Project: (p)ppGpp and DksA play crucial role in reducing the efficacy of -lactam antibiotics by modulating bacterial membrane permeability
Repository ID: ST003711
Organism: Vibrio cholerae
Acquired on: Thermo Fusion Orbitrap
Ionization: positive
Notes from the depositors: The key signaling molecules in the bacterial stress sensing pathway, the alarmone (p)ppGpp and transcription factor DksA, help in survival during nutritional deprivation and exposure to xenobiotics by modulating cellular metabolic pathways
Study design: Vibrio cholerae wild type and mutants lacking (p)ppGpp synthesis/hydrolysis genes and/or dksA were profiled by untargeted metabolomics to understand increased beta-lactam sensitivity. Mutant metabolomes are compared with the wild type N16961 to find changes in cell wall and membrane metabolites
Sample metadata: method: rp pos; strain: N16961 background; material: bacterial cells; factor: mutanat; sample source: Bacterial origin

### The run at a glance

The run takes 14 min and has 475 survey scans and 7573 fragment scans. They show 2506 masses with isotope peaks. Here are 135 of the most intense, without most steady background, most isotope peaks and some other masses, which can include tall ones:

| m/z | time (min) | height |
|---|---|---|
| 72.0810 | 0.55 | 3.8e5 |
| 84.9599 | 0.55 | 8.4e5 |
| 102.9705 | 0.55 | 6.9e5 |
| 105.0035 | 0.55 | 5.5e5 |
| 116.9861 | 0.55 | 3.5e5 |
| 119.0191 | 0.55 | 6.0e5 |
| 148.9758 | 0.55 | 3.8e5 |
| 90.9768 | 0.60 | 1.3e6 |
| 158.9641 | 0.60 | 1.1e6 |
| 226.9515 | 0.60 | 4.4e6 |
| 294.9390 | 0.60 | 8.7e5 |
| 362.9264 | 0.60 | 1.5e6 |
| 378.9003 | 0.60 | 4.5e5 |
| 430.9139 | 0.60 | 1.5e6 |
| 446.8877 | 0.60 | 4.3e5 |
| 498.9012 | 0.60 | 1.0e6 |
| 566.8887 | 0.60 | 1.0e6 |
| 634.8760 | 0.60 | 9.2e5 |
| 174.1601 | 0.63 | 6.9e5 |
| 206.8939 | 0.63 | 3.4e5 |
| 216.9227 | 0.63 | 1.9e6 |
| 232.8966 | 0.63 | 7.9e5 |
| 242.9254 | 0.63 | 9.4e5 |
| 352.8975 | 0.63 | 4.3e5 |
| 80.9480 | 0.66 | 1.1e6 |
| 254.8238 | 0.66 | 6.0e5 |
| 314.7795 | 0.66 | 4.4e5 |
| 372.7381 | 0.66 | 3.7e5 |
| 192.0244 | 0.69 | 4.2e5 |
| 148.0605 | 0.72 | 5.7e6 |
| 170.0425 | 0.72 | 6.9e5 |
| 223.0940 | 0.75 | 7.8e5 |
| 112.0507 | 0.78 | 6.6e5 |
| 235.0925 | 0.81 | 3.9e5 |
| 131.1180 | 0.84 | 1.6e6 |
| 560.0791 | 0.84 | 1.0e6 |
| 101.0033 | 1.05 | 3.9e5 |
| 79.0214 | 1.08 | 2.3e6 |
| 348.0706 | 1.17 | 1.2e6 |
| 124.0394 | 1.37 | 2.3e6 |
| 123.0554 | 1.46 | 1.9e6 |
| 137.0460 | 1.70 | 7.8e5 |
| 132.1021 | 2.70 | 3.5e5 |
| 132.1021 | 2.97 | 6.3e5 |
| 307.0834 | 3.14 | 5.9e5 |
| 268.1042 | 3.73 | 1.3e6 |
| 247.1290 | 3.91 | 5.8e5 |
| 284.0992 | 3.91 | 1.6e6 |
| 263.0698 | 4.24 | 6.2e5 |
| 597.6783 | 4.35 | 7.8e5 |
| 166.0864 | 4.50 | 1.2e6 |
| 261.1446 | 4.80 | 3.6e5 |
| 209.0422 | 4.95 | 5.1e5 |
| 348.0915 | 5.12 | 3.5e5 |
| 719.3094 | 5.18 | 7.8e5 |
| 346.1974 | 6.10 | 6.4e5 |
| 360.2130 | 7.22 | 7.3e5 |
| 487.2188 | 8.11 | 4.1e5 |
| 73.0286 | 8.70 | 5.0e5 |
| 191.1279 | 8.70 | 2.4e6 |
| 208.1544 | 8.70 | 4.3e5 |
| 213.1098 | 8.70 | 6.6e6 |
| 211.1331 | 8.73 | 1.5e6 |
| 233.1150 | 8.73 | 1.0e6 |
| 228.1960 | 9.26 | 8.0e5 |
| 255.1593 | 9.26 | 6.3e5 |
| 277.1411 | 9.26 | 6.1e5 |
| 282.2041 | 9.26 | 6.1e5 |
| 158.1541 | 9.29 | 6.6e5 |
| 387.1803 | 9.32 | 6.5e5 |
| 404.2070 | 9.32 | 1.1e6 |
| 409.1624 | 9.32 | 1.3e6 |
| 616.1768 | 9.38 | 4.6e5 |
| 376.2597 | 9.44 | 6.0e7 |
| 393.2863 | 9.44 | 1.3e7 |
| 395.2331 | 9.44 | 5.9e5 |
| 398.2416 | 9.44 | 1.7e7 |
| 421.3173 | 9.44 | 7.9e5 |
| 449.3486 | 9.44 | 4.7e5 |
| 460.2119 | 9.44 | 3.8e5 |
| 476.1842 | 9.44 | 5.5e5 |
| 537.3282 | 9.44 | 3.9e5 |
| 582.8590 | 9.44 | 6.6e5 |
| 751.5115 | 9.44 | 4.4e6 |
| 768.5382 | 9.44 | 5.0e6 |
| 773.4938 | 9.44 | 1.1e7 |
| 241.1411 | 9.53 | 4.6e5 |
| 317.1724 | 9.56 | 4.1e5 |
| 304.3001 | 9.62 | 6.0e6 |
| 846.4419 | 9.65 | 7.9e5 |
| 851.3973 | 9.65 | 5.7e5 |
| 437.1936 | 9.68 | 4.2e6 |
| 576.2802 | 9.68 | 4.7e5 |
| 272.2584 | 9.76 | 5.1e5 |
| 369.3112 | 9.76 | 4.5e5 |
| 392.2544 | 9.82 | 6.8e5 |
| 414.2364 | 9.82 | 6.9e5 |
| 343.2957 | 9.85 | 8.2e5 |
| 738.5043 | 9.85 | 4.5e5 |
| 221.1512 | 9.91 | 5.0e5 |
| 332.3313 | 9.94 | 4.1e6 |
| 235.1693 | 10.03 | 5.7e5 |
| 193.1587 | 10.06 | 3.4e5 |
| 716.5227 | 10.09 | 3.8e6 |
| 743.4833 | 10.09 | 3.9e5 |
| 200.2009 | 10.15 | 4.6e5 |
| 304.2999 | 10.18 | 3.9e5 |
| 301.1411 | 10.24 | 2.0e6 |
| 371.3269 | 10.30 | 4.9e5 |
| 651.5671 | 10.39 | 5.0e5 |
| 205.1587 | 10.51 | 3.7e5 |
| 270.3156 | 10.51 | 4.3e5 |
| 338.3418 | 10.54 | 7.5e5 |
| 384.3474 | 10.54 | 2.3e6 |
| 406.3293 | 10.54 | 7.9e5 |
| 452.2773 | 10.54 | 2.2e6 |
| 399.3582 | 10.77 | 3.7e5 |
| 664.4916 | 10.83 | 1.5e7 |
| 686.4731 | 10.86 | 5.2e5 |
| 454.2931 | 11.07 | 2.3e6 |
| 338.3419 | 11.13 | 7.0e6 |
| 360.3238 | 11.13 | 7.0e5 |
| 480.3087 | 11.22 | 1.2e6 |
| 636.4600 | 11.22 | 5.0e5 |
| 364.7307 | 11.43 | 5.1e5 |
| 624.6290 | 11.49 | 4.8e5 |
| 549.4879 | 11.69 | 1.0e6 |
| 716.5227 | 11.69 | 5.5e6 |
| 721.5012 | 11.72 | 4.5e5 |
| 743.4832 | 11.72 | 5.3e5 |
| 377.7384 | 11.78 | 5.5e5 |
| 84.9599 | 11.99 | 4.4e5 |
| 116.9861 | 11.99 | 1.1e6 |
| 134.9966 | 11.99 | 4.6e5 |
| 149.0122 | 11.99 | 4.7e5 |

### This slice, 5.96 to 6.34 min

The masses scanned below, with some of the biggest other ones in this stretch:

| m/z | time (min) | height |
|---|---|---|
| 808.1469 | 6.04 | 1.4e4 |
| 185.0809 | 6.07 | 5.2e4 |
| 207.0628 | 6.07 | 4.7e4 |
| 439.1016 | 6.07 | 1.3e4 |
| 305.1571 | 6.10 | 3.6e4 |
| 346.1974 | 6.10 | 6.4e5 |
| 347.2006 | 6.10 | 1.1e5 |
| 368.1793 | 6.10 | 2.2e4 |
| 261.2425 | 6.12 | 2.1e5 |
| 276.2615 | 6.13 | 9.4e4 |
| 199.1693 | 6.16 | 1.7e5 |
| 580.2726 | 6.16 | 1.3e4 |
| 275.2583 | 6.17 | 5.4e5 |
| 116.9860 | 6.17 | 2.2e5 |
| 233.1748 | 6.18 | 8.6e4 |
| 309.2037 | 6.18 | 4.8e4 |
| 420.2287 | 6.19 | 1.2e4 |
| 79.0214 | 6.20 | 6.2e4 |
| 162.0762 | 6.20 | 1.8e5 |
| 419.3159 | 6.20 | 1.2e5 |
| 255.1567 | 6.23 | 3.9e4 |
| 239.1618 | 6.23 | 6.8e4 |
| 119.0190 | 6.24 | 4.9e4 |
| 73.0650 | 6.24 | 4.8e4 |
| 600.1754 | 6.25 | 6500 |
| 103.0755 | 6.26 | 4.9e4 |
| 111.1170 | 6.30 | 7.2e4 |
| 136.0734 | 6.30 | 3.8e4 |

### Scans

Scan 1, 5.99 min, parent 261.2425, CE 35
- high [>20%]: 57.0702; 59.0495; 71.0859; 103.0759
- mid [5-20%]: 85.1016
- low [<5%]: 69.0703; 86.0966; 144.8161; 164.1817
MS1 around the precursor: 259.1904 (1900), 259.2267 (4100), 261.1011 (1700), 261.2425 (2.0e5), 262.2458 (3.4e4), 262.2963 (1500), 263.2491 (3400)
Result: Ion C15H33O3+, likely [M+H]+ of C15H32O3; structure open. Class: Organooxygen compounds.
Candidates for C15H32O3 [M+H]+, with the chance of each:
1-[2-(2-methoxyethoxy)ethoxy]decane, CCCCCCCCCCOCCOCCOC: 45%
not listed: 55%
Assigned peaks:
57.0702: C4H9+
59.0495: C3H7O+
71.0859: C5H11+
85.1016: C6H13+
103.0759: C5H11O2+

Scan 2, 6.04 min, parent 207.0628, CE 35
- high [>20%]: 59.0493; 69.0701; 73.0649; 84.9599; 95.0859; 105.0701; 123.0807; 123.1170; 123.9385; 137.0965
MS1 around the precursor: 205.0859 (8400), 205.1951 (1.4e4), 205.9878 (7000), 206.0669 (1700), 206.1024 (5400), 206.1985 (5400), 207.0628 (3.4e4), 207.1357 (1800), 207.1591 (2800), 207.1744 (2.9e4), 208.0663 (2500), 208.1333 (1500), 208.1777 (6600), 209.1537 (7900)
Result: The ion is C9H12NaO4+. Another ion of the same compound would help confirm this.
Assigned peaks:
59.0493: C3H7O+
69.0701: C5H9+
73.0649: C4H9O+
95.0859: C7H11+
105.0701: C8H9+
123.0807: C8H11O+ (loss of CHNaO3)

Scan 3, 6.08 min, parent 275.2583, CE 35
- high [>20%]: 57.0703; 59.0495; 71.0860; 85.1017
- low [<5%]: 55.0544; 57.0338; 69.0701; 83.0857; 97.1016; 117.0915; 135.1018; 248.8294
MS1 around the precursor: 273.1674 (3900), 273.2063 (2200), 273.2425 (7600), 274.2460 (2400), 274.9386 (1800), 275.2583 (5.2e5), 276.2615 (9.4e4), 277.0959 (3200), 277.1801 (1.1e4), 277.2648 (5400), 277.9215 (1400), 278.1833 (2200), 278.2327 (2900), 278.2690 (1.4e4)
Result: Ion C16H35O3+, likely [M+H]+ of C16H34O3; structure open.
Candidates for C16H34O3 [M+H]+, with the chance of each:
1-(1-decoxypropan-2-yloxy)propan-2-ol, CCCCCCCCCCOCC(C)OCC(C)O: 11%
CC(C)CCCC(C)CCOCC(C)OCC(C)O (in silico): 8%
not listed: 81%
Assigned peaks:
57.0703: C4H9+
59.0495: C3H7O+
71.0860: C5H11+
85.1017: C6H13+

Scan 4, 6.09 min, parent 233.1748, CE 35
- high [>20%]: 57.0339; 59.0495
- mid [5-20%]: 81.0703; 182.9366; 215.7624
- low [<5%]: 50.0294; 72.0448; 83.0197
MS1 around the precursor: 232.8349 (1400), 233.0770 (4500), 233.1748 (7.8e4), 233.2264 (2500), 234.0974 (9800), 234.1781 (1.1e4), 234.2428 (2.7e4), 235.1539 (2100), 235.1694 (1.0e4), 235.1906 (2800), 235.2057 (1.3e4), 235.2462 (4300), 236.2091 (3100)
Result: The ion is C12H25O4+.
Candidates, with the chance of each:
C=CCOCC(C)OCC(C)OCC(C)O as [M+H]+: 5%
Tetrapropylene glycol, CC(O)COC(C)COC(C)COC(C)CO as [M+H-H2O]+: 5%
not listed: 90%
Assigned peaks:
57.0339: C3H5O+
59.0495: C3H7O+
81.0703: C6H9+

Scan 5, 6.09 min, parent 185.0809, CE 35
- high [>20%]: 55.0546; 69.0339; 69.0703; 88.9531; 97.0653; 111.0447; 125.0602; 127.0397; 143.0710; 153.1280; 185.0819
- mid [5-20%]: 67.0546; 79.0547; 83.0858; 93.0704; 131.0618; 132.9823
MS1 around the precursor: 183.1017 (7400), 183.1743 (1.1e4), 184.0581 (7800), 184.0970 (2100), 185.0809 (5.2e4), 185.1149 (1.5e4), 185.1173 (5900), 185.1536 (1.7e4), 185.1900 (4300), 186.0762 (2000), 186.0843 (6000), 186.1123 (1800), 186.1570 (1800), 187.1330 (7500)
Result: The ion is C9H13O4+.
Assigned peaks:
55.0546: C4H7+
67.0546: C5H7+
69.0339: C4H5O+
69.0703: C5H9+
79.0547: C6H7+
83.0858: C6H11+
93.0704: C7H9+ (loss of C2H4O4)
97.0653: C6H9O+ (loss of C3H4O3)
111.0447: C6H7O2+ (loss of C3H6O2)
125.0602: C7H9O2+ (loss of C2H4O2)
127.0397: C6H7O3+ (loss of C3H6O)
143.0710: C7H11O3+ (loss of C2H2O)
185.0819: C9H13O4+ precursor

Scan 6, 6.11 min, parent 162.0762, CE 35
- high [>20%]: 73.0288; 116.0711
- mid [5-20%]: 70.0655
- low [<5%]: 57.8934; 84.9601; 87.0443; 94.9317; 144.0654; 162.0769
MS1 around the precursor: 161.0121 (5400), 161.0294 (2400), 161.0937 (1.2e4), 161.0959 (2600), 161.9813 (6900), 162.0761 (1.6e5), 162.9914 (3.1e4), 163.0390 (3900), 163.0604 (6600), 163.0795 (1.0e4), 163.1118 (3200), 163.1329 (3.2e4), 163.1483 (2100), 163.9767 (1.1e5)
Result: The ion is C6H12NO4+.
Assigned peaks:
70.0655: C4H8N+ (loss of C2H4O4)
73.0288: C3H5O2+ (loss of C3H7NO2)
116.0711: C5H10NO2+ (loss of CH2O2)
162.0769: C6H12NO4+ precursor

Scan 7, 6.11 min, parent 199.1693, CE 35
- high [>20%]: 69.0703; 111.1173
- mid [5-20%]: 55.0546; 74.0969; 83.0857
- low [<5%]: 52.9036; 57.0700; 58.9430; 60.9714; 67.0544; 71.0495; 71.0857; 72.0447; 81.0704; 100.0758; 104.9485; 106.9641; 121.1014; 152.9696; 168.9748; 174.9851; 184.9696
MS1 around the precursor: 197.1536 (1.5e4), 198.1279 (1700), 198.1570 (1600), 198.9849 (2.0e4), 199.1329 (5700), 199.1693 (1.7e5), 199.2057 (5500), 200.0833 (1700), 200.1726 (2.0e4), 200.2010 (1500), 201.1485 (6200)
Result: The ion is C12H23O2+.
Assigned peaks:
55.0546: C4H7+
69.0703: C5H9+
83.0857: C6H11+
111.1173: C8H15+ (loss of C4H8O2)

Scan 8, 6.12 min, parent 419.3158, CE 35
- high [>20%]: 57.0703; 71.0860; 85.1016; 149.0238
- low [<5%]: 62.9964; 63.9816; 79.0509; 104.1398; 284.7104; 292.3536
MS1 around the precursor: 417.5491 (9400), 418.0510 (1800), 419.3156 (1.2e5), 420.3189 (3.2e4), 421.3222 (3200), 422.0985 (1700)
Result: C26H43O4+ fits the precursor's mass; [M+H]+ of C26H42O4. Structure not assigned.
Assigned peaks:
57.0703: C4H9+
71.0860: C5H11+
85.1016: C6H13+
149.0238: C8H5O3+

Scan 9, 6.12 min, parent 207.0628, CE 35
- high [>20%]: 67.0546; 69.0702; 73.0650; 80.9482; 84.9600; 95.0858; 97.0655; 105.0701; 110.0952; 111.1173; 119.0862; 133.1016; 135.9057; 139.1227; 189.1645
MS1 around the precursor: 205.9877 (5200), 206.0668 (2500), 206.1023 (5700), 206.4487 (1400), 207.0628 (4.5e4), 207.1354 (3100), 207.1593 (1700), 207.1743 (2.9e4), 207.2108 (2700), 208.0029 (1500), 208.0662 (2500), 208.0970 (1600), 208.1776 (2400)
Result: The ion is C9H12NaO4+. Another ion of the same compound would help confirm this.
Assigned peaks:
67.0546: C5H7+
69.0702: C5H9+
73.0650: C4H9O+
95.0858: C7H11+
97.0655: C6H9O+
105.0701: C8H9+

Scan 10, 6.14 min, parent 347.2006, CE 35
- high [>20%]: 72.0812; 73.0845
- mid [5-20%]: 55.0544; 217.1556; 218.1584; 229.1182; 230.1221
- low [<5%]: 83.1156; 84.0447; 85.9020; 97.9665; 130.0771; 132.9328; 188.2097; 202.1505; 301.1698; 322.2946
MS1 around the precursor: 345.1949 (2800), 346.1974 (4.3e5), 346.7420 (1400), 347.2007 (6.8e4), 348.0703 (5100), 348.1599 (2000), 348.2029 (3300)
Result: Ion C15H28N3O6+, likely [M+H]+ of C15H27N3O6; structure open. What was isolated is the M+1 isotope of that ion.

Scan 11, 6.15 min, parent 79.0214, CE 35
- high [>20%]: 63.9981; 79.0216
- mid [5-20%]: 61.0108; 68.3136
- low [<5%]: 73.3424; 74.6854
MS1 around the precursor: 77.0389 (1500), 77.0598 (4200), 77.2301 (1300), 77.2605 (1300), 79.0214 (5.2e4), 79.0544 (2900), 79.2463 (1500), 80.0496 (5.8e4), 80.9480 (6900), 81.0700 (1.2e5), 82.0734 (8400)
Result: C2H6OS, seen as [M+H]+; assigned to Dimethyl sulfoxide, C[S+](C)[O-].
Candidates for C2H6OS [M+H]+, with the chance of each:
Dimethyl sulfoxide, C[S+](C)[O-]: 90%
not listed: 10%
Assigned peaks:
61.0108: C2H5S+ (loss of H2O)
79.0216: C2H7OS+ precursor

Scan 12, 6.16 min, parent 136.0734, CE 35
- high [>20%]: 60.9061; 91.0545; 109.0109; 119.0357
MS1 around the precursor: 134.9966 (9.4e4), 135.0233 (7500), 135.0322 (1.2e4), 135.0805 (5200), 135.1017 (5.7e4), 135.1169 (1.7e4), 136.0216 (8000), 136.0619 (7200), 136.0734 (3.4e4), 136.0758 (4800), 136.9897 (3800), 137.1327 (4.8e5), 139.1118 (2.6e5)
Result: The ion is C6H11NNaO+. Another ion of the same compound would help confirm this.

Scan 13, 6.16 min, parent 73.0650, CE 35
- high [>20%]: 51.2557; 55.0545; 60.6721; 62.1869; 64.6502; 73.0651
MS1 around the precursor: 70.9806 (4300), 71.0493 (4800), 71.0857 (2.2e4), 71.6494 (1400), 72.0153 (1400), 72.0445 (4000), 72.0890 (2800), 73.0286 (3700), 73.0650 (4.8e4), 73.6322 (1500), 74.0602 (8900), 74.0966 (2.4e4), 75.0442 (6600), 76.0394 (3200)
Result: The ion is C4H9O+. A better scan would help confirm this.

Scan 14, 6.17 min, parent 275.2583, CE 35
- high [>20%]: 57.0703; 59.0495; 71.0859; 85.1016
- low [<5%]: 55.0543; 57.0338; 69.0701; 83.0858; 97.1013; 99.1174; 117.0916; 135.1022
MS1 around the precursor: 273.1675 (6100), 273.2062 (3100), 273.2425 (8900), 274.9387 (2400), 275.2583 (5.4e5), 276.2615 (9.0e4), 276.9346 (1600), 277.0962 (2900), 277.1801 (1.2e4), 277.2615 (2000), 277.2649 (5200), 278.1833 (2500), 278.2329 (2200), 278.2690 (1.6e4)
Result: Ion C16H35O3+, likely [M+H]+ of C16H34O3; structure open.
Candidates for C16H34O3 [M+H]+, with the chance of each:
1-(1-decoxypropan-2-yloxy)propan-2-ol, CCCCCCCCCCOCC(C)OCC(C)O: 11%
CC(C)CCCC(C)CCOCC(C)OCC(C)O (in silico): 8%
not listed: 81%
Assigned peaks:
57.0703: C4H9+
59.0495: C3H7O+
71.0859: C5H11+
85.1016: C6H13+
117.0916: C6H13O2+

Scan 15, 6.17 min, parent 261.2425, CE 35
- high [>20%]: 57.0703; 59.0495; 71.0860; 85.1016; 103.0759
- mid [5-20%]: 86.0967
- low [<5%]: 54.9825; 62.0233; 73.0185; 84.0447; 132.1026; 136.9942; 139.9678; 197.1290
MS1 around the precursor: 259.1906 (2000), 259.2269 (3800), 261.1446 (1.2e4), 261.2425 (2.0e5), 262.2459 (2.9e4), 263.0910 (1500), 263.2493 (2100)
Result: Ion C15H33O3+, likely [M+H]+ of C15H32O3; structure open.
Candidates for C15H32O3 [M+H]+, with the chance of each:
1-[2-(2-methoxyethoxy)ethoxy]decane, CCCCCCCCCCOCCOCCOC: 45%
not listed: 55%
Assigned peaks:
57.0703: C4H9+
59.0495: C3H7O+
71.0860: C5H11+
85.1016: C6H13+
103.0759: C5H11O2+

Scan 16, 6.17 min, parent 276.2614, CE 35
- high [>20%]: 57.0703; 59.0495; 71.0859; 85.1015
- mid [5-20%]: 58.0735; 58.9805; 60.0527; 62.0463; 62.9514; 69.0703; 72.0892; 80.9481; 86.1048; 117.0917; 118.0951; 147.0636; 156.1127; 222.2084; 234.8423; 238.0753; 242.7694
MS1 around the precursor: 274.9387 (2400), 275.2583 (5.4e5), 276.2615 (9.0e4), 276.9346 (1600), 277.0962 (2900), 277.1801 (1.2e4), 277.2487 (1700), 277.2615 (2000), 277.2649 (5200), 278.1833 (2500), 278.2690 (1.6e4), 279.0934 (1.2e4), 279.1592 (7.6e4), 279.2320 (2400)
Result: Ion C16H35O3+, likely [M+H]+ of C16H34O3; structure open. What was isolated is the M+1 isotope of that ion.

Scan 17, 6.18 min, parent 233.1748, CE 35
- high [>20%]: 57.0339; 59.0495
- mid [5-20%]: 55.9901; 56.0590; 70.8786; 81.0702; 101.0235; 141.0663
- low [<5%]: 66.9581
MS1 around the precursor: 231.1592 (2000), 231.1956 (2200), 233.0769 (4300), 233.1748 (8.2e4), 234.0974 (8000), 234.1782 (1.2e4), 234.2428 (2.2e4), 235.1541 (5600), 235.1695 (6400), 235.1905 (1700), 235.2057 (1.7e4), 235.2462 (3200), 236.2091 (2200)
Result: The ion is C12H25O4+.
Candidates, with the chance of each:
C=CCOCC(C)OCC(C)OCC(C)O as [M+H]+: 5%
Tetrapropylene glycol, CC(O)COC(C)COC(C)COC(C)CO as [M+H-H2O]+: 5%
not listed: 90%
Assigned peaks:
57.0339: C3H5O+
59.0495: C3H7O+
81.0702: C6H9+
101.0235: C4H5O3+

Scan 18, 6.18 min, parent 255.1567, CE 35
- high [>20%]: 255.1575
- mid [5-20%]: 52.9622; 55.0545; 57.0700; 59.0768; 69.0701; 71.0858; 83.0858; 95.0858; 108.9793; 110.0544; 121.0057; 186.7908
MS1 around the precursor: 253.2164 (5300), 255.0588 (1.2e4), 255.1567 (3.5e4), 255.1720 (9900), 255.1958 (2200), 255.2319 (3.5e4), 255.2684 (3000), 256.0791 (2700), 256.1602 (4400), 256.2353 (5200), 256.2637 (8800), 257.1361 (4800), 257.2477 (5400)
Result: The ion is C12H24NaO4+. Another ion of the same compound would help confirm this.
Assigned peaks:
55.0545: C4H7+
57.0700: C4H9+
69.0701: C5H9+
71.0858: C5H11+
83.0858: C6H11+
95.0858: C7H11+
255.1575: C12H24NaO4+ precursor

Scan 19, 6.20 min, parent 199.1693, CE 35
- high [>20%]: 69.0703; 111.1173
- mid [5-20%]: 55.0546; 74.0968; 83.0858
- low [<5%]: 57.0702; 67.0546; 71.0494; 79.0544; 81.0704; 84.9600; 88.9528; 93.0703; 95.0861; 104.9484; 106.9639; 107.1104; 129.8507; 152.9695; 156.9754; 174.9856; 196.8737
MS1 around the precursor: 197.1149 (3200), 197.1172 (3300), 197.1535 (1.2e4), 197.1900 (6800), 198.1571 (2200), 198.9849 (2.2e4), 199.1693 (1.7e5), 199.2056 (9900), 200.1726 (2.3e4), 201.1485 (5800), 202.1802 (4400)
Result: Ion C12H23O2+, likely [M+H]+ of C12H22O2; structure open.
Assigned peaks:
55.0546: C4H7+
57.0702: C4H9+
69.0703: C5H9+
83.0858: C6H11+
111.1173: C8H15+ (loss of C4H8O2)

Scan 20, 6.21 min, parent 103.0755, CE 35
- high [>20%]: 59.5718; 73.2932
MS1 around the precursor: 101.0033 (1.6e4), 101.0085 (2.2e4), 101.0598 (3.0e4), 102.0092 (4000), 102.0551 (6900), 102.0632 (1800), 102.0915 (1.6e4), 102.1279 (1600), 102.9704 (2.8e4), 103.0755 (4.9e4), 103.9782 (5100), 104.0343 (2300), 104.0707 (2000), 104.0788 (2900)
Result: Ion formula probably C5H11O2+. A better scan would help confirm this. Some main peaks are unassigned, so the spectrum may be mixed.

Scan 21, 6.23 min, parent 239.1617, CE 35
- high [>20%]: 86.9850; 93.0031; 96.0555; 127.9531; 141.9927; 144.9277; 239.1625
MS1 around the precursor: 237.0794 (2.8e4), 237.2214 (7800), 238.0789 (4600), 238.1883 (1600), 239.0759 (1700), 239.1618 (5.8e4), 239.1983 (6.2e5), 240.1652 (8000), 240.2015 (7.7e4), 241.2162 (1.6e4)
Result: Likely siloxane background ion. A better scan would help confirm this. The spectrum may be mixed.

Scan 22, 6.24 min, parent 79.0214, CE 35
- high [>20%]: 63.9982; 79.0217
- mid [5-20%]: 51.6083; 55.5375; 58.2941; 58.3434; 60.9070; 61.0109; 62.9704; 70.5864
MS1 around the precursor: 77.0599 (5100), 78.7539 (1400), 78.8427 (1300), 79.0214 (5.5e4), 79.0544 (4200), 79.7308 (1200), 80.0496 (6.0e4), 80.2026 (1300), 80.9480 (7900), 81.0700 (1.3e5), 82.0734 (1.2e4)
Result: [M+H]+ of C2H6OS; probably Dimethyl sulfoxide, C[S+](C)[O-] or a near isomer.
Candidates for C2H6OS [M+H]+, with the chance of each:
Dimethyl sulfoxide, C[S+](C)[O-]: 48%
2-Mercaptoethanol, OCCS: 9%
not listed: 43%
Assigned peaks:
61.0109: C2H5S+ (loss of H2O)
79.0217: C2H7OS+ precursor

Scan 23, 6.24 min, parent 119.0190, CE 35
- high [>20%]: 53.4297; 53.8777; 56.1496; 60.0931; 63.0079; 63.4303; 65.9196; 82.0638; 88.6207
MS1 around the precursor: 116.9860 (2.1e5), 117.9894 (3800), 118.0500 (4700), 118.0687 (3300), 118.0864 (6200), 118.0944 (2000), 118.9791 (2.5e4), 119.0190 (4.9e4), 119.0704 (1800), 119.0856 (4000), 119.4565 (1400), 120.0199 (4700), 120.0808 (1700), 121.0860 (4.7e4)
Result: Reads as magnesium adduct ion (MgC2H7O4+). A better scan would help confirm this.

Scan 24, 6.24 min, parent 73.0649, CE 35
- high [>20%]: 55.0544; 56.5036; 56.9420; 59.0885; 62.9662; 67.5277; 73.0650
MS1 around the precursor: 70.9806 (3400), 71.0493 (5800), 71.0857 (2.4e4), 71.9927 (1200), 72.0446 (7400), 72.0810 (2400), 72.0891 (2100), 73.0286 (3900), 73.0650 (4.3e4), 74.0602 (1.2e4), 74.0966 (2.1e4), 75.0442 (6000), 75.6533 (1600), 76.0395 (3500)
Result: Ion C4H9O+, likely [M+H]+ of C4H8O; structure open.

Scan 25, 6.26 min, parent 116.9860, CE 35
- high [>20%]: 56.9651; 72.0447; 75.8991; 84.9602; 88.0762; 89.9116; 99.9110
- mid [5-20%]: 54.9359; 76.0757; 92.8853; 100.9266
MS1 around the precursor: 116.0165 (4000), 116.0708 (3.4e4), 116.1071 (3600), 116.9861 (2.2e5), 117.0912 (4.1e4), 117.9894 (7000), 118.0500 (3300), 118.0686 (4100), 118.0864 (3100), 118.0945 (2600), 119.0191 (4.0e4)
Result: Likely inorganic or metal-containing ion. A better scan would help confirm this.

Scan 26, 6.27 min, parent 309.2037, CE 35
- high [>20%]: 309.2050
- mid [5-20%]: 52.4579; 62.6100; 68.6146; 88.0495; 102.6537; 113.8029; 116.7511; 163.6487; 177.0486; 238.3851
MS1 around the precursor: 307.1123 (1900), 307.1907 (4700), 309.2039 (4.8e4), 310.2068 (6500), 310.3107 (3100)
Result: The ion is C16H30NaO4+. Another ion of the same compound would help confirm this.

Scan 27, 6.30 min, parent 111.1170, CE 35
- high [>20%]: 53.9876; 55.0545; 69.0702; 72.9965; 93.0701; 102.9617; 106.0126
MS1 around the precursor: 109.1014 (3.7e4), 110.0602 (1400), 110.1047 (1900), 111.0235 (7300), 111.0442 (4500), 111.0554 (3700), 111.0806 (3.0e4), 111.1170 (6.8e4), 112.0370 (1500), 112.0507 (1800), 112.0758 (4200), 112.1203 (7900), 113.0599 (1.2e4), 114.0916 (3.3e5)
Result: The ion is C8H15+. A better scan would help confirm this.

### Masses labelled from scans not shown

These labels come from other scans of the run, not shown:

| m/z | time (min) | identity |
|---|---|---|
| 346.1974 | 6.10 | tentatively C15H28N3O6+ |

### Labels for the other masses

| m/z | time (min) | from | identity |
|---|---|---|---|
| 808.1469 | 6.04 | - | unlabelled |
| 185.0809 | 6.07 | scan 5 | C9H13O4+ |
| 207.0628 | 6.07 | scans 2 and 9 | probably C9H12NaO4+ |
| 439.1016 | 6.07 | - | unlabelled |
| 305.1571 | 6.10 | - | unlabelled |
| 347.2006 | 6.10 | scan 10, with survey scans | probably an isotope peak of 346.1974 |
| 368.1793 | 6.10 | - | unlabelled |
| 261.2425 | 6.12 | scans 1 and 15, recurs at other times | probably C15H32O3 [M+H]+ (perhaps background, or a peak's tail) |
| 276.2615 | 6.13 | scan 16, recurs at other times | perhaps an isotope peak of C16H35O3+ (perhaps background, or a peak's tail) |
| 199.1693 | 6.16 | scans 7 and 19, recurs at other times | probably C12H22O2 [M+H]+ (perhaps background, or a peak's tail) |
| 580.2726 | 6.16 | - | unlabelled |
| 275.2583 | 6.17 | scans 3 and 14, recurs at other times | probably C16H34O3 [M+H]+ (perhaps background, or a peak's tail) |
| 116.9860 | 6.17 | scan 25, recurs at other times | probably an inorganic or metal-containing ion (perhaps background, or a peak's tail) |
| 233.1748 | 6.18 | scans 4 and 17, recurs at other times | C12H25O4+ (perhaps background, or a peak's tail) |
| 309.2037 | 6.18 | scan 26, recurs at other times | probably C16H30NaO4+ (perhaps background, or a peak's tail) |
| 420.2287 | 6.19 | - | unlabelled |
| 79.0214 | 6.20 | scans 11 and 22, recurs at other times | Dimethyl sulfoxide, C2H6OS [M+H]+, usually a lab contaminant (perhaps background, or a peak's tail) |
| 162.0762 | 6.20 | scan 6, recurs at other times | C6H12NO4+ (perhaps background, or a peak's tail) |
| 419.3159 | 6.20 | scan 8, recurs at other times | probably C26H42O4 [M+H]+ (perhaps background, or a peak's tail) |
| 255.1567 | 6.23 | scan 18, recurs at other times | probably C12H24NaO4+ (perhaps background, or a peak's tail) |
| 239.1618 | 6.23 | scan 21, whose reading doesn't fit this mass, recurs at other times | unlabelled (perhaps background, or a peak's tail) |
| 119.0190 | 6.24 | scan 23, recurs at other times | probably a magnesium adduct ion (perhaps background, or a peak's tail) |
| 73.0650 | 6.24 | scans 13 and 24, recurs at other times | probably C4H8O [M+H]+ (perhaps background, or a peak's tail) |
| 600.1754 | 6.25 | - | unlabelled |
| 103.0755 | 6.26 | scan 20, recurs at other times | tentatively C5H11O2+ (the spectrum may be mixed) (perhaps background, or a peak's tail) |
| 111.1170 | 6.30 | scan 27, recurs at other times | probably C8H15+ (perhaps background, or a peak's tail) |
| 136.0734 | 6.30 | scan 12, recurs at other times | probably C6H11NNaO+ (perhaps background, or a peak's tail) |